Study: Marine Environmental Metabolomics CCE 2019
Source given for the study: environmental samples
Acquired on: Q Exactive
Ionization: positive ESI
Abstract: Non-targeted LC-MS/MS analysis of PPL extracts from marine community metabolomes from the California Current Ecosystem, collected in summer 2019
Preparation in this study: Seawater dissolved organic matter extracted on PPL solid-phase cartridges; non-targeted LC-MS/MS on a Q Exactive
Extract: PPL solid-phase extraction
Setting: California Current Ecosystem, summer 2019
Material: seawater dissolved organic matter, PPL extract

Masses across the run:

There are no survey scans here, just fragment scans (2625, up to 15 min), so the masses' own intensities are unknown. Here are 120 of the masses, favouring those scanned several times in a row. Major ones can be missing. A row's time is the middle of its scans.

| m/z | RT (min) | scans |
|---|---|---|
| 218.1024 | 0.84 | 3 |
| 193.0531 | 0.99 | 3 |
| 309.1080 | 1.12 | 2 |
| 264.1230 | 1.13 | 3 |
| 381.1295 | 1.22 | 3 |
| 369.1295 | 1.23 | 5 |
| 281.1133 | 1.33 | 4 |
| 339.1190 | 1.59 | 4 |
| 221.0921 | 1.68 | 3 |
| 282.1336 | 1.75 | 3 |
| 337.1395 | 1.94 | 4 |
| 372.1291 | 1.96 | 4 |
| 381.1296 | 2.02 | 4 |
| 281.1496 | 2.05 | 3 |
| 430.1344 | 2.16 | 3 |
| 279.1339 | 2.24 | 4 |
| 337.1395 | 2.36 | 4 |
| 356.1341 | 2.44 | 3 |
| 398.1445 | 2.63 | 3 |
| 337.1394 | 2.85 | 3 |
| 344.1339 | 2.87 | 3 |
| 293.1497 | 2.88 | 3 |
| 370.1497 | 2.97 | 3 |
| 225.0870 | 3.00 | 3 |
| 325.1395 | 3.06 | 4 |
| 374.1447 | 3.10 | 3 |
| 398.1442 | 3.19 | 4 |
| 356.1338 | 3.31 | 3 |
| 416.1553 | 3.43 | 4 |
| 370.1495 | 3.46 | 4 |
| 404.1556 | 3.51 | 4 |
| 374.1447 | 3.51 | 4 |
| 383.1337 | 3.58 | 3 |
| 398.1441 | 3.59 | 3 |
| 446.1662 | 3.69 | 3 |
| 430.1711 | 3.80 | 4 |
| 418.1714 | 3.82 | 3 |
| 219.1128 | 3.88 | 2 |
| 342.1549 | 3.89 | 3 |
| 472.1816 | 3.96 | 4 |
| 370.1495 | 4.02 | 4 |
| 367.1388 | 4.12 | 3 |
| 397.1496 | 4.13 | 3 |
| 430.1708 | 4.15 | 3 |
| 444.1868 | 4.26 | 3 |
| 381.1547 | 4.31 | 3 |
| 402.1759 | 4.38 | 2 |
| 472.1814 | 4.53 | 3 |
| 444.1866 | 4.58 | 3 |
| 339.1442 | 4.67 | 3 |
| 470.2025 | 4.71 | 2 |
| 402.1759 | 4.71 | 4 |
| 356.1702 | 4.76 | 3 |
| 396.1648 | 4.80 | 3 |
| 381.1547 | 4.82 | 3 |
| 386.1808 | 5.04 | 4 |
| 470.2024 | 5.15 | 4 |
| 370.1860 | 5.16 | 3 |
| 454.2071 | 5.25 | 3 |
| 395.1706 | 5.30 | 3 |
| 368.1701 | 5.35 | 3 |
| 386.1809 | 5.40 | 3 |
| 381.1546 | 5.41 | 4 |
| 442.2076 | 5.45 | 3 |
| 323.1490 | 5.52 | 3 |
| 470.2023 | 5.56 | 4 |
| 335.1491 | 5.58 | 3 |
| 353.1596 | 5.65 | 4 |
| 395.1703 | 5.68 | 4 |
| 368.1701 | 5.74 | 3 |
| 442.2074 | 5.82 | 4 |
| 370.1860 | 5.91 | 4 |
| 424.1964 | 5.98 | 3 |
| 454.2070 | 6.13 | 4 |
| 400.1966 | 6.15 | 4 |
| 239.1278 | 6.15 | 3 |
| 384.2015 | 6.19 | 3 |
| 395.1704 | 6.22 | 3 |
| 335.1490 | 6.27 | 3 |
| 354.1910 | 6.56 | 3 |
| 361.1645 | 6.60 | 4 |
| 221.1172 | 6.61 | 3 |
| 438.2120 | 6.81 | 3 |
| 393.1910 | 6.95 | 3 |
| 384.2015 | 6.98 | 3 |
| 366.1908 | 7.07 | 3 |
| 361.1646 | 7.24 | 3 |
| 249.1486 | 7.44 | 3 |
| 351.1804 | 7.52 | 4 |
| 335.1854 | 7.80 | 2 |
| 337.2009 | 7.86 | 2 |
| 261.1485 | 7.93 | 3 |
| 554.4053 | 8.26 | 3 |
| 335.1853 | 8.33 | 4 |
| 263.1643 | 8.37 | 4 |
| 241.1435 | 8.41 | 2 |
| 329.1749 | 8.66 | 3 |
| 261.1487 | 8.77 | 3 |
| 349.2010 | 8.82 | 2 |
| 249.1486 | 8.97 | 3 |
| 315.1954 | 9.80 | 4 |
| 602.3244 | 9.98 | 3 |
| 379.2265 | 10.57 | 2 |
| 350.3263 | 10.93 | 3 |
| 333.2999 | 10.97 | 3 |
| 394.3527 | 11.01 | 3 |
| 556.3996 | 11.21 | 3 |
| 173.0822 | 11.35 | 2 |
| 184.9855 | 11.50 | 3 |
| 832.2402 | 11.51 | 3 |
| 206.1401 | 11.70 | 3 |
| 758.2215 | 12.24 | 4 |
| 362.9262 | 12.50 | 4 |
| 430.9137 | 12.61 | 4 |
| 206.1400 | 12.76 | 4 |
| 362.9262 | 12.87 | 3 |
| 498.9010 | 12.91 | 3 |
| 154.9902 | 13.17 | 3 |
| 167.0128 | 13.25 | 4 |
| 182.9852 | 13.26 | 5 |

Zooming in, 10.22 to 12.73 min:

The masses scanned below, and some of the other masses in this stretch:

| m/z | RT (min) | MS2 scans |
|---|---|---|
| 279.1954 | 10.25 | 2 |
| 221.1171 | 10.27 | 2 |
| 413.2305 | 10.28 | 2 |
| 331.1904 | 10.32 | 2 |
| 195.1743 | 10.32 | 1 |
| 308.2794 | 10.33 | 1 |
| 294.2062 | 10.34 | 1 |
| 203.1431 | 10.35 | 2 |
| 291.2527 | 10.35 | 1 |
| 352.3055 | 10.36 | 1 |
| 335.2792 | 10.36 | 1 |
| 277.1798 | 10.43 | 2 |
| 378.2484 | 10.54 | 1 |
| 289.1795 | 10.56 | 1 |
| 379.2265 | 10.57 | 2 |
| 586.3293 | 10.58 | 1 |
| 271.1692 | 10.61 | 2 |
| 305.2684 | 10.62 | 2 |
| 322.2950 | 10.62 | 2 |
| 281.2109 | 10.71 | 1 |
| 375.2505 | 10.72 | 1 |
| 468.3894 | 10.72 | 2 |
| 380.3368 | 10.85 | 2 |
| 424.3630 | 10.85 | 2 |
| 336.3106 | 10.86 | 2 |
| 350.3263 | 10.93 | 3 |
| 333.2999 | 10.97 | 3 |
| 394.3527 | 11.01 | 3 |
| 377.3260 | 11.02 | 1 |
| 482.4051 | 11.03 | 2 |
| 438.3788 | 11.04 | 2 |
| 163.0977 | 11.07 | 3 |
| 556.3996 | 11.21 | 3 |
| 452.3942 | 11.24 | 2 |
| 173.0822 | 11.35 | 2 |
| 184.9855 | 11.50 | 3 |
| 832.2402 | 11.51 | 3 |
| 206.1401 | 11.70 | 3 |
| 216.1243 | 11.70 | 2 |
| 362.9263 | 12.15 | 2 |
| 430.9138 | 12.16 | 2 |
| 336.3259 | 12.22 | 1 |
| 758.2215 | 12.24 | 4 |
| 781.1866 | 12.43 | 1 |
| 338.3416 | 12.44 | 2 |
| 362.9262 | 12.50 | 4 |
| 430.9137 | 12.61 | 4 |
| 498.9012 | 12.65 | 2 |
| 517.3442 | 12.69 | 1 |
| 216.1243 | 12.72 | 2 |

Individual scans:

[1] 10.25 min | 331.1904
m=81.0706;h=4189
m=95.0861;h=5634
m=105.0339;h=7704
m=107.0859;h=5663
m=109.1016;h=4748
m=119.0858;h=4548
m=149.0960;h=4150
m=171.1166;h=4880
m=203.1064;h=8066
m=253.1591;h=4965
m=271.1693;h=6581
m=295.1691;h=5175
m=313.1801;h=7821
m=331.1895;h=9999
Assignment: The ion is C20H27O4+. (p = 0.98)

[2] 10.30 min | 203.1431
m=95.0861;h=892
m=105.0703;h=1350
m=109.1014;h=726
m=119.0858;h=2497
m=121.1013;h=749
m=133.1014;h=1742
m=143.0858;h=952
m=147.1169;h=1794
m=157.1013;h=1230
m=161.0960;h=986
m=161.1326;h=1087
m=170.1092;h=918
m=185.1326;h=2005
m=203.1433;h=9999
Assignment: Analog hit: 8a-methyl-3,5-dimethylidene-dodecahydronaphtho[2,3-b]furan-2-one | C=C1C(=O)OC2CC3(C)CCCC(=C)C3CC12 | [M+H-H2O]+ | delta -12.0000 | -C. Ion formula C14H19O+. The scaffold is a hypothesis.

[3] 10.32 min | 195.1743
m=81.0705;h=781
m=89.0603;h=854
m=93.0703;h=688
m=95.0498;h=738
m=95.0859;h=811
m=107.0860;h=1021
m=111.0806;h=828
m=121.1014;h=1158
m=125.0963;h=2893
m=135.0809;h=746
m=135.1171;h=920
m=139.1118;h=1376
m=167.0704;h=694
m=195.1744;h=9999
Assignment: The ion is C13H23O+. (p = 1.00)

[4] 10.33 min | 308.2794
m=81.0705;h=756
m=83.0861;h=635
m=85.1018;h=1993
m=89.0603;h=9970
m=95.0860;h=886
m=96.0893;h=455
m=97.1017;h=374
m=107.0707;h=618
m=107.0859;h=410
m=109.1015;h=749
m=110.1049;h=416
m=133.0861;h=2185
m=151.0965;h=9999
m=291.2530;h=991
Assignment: Tentatively 2-[2-(2-decoxyethoxy)ethoxy]ethanol, CCCCCCCCCCOCCOCCOCCO or a related isomer (C16H34O4, [M+NH4]+). (p = 0.53) Likely class: Organooxygen compounds.

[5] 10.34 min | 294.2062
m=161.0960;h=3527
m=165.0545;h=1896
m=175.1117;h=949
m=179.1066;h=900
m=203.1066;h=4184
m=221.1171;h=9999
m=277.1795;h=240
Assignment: The ion is C17H28NO3+. (p = 1.00)

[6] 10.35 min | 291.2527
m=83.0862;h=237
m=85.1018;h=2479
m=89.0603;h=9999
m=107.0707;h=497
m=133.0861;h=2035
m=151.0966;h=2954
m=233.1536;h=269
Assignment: Comes out with scan 4, and the two masses fit one molecule, C16H34O4, as [M+NH4]+ there and [M+H]+ here. That would make the ion C16H35O4+.

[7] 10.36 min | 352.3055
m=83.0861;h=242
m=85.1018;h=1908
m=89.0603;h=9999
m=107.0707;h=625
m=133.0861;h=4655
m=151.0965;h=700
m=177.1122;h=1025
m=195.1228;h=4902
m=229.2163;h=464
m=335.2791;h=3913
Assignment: Fragments: 335.2791 C18H39O5+, 195.1228 C8H19O5+, 85.1018 C6H13+. Likely formula C18H38O5 ([M+NH4]+, ion C18H42NO5+). (p = 0.99). Likely class: Organooxygen compounds.
Structure candidates for C18H38O5 [M+NH4]+, most likely first:
- 37% 2-[2-[2-(2-decoxyethoxy)ethoxy]ethoxy]ethanol, CCCCCCCCCCOCCOCCOCCOCCO
- 5% 2-[2-[2-[2-(8-methylnonoxy)ethoxy]ethoxy]ethoxy]ethanol, CC(C)CCCCCCCOCCOCCOCCOCCO
- 58% not listed

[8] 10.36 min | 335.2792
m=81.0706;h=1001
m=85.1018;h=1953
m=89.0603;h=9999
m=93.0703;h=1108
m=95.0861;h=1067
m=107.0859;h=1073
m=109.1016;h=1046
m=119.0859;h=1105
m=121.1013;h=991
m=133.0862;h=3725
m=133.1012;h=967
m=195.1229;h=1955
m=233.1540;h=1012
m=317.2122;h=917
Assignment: Elutes with scan 7, and the two masses fit one molecule, C18H38O5, as [M+NH4]+ there and [M+H]+ here. So this ion is probably C18H39O5+.
Structure candidates for C18H38O5 [M+H]+, most likely first:
- 17% 2-[2-[2-(2-decoxyethoxy)ethoxy]ethoxy]ethanol, CCCCCCCCCCOCCOCCOCCOCCO
- 83% not listed

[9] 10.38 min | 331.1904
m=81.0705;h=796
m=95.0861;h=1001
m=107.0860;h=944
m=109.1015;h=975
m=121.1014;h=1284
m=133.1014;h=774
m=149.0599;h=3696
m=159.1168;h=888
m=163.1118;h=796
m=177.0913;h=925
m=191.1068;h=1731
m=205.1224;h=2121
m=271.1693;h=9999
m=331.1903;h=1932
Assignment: Peaks explained: 271.1693 C18H23O2+, 149.0599 C9H9O2+. The ion is C20H27O4+. (p = 1.00)

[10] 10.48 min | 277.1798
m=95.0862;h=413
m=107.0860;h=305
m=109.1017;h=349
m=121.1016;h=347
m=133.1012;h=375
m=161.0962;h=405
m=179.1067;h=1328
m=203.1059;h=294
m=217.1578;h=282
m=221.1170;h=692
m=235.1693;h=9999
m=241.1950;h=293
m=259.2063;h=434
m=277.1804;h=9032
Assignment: The ion is C17H25O3+. (p = 1.00)

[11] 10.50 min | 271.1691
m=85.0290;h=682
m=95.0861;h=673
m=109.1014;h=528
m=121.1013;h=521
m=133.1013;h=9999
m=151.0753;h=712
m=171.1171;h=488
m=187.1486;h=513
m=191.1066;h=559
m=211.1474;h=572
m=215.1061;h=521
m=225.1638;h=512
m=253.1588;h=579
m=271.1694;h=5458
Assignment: The ion is C18H23O2+. (p = 1.00)

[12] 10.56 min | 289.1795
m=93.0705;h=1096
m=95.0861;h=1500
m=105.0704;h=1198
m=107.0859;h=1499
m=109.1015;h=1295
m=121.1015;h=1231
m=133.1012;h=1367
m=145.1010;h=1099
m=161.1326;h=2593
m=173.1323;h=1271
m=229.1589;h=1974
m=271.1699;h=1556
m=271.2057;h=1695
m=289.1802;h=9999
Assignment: The ion is C18H25O3+. (p = 1.00)

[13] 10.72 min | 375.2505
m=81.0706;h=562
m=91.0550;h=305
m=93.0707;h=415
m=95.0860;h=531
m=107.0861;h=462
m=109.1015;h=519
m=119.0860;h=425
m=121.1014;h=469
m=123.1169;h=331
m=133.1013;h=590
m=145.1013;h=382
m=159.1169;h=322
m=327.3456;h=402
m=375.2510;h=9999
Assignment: Likely formula C21H36O4 ([M+Na]+, ion C21H36NaO4+). Another ion of the same compound would help confirm this. (p = 0.77)

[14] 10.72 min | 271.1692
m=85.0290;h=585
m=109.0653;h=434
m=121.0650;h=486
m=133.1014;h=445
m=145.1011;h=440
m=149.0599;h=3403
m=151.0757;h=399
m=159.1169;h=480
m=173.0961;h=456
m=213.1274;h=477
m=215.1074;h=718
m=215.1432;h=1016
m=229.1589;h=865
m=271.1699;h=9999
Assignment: The ion is C18H23O2+. (p = 1.00)

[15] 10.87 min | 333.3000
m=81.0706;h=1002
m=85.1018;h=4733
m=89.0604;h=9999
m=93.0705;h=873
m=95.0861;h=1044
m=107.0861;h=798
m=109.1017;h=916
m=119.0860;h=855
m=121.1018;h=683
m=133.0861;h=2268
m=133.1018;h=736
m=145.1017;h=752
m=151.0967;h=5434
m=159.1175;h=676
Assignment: Fragments: 151.0967 C6H15O4+, 95.0861 C7H11+, 85.1018 C6H13+. Likely formula C19H40O4 ([M+H]+, ion C19H41O4+). (p = 0.96). Likely class: Organooxygen compounds.
Structure candidates for C19H40O4 [M+H]+, most likely first:
- 51% 2-[2-(2-tridecoxyethoxy)ethoxy]ethanol, CCCCCCCCCCCCCOCCOCCOCCO
- 49% not listed

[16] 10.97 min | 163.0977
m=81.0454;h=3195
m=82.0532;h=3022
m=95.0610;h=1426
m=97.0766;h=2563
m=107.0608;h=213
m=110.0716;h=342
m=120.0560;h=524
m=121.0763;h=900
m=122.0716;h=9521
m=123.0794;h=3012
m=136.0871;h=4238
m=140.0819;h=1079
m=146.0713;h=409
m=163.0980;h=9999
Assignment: Assigned ions: 136.0871 C7H10N3+, 122.0716 C6H8N3+. The ion is C8H11N4+. (p = 1.00)

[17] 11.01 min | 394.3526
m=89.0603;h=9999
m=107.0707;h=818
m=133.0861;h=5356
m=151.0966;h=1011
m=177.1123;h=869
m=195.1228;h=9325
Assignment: Likely formula C21H44O5 ([M+NH4]+, ion C21H48NO5+). (p = 0.98). Likely class: Organooxygen compounds.
Structure candidates for C21H44O5 [M+NH4]+, most likely first:
- 13% 2-[2-[2-(2-tridecoxyethoxy)ethoxy]ethoxy]ethanol, CCCCCCCCCCCCCOCCOCCOCCOCCO
- 6% 2-[2-[2-(2-tridecan-7-yloxyethoxy)ethoxy]ethoxy]ethanol, CCCCCCC(CCCCCC)OCCOCCOCCOCCO
- 4% CCCCCCCCCCCC(C)OCCOCCOCCOCCO (in silico)
- 77% not listed

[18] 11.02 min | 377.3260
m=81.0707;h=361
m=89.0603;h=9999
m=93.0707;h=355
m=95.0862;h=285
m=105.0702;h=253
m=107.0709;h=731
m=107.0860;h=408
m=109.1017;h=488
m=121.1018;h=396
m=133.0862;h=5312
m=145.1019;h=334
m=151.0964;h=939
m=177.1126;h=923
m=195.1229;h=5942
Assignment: Comes out with scan 17, and the two masses fit one molecule, C21H44O5, as [M+NH4]+ there and [M+H]+ here. Tentatively 2-[2-[2-(2-tridecoxyethoxy)ethoxy]ethoxy]ethanol, CCCCCCCCCCCCCOCCOCCOCCOCCO or a related isomer (C21H44O5, [M+H]+). (p = 0.60) Likely class: Organooxygen compounds.

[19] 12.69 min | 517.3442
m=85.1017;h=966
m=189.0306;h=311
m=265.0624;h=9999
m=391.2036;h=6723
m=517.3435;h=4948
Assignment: Tentative composition C31H50O4P+. (p = 0.88) Likely class: Organic phosphoric acids and derivatives.

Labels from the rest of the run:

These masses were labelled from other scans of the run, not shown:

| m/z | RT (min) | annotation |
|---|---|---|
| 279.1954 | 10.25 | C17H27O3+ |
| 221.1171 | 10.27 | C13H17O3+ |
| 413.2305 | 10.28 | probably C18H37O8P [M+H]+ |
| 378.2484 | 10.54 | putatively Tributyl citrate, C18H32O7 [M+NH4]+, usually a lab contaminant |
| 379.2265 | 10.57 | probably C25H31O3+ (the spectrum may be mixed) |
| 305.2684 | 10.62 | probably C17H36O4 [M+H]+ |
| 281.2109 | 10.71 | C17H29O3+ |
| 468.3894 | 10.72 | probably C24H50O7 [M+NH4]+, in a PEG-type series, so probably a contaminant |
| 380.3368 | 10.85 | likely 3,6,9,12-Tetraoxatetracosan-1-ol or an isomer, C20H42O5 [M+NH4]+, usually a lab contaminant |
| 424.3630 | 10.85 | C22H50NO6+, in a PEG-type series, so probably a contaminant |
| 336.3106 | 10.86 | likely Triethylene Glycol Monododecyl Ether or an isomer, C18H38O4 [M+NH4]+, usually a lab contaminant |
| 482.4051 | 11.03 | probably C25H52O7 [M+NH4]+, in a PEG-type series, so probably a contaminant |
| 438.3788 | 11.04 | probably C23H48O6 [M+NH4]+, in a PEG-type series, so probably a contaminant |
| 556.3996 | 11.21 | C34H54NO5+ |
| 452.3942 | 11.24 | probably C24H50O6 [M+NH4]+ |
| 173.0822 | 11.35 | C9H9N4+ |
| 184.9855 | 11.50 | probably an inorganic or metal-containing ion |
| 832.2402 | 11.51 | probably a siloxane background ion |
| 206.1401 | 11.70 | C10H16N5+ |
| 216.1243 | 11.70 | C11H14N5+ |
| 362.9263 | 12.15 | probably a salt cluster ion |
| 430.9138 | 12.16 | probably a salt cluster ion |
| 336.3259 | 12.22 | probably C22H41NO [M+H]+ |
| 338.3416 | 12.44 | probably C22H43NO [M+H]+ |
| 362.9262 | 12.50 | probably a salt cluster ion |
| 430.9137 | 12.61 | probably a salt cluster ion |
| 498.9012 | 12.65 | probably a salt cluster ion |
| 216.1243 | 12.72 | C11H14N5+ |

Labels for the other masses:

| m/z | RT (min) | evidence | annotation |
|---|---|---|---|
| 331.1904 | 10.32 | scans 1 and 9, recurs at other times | C20H27O4+ (perhaps background, or a peak's tail) |
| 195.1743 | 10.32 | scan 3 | C13H23O+ |
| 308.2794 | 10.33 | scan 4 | tentatively 2-[2-(2-decoxyethoxy)ethoxy]ethanol or an isomer, C16H34O4 [M+NH4]+, usually a lab contaminant |
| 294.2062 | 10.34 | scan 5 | C17H28NO3+ |
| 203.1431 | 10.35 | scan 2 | C14H19O+ |
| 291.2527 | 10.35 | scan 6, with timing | probably [M+H]+ of the molecule that gives 308.2794 (tentatively 2-[2-(2-decoxyethoxy)ethoxy]ethanol or an isomer), usually a lab contaminant |
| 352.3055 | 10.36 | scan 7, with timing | probably [M+NH4]+ of the molecule that gives 335.2792 (C18H38O5) |
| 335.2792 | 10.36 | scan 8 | probably C18H38O5 [M+H]+ |
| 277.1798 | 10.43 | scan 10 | C17H25O3+ |
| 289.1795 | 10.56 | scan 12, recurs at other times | C18H25O3+ (perhaps background, or a peak's tail) |
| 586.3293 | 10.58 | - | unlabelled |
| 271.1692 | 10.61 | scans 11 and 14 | C18H23O2+ |
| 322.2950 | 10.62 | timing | probably [M+NH4]+ of the molecule that gives 305.2684 (C17H36O4) |
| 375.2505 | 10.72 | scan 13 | probably C21H36O4 [M+Na]+ |
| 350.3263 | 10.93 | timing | probably [M+NH4]+ of the molecule that gives 333.2999 (C19H40O4) |
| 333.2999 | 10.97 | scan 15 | probably C19H40O4 [M+H]+ |
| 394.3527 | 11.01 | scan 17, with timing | probably [M+NH4]+ of the molecule that gives 377.3260 (C21H44O5), usually a lab contaminant |
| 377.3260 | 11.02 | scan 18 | tentatively 2-[2-[2-(2-tridecoxyethoxy)ethoxy]ethoxy]ethanol or an isomer, C21H44O5 [M+H]+, usually a lab contaminant |
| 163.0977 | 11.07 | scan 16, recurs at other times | C8H11N4+ (perhaps background, or a peak's tail) |
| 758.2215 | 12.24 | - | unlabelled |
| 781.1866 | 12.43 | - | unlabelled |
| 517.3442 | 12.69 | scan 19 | tentatively C31H50O4P+ |

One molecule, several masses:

- At 10.33 min, 2 masses probably come from one molecule, tentatively 2-[2-(2-decoxyethoxy)ethoxy]ethanol or an isomer (C16H34O4), usually a lab contaminant: 308.2794 [M+NH4]+ and 291.2527 [M+H]+.
- At 10.36 min, 2 masses probably come from one molecule, C18H38O5: 335.2792 [M+H]+ and 352.3055 [M+NH4]+.
- At 10.62 min, 2 masses probably come from one molecule, C17H36O4: 305.2684 [M+H]+ and 322.2950 [M+NH4]+.
- At 10.97 min, 2 masses probably come from one molecule, C19H40O4: 333.2999 [M+H]+ and 350.3263 [M+NH4]+.
- At 11.02 min, 2 masses probably come from one molecule, tentatively 2-[2-[2-(2-tridecoxyethoxy)ethoxy]ethoxy]ethanol or an isomer (C21H44O5), usually a lab contaminant: 377.3260 [M+H]+ and 394.3527 [M+NH4]+.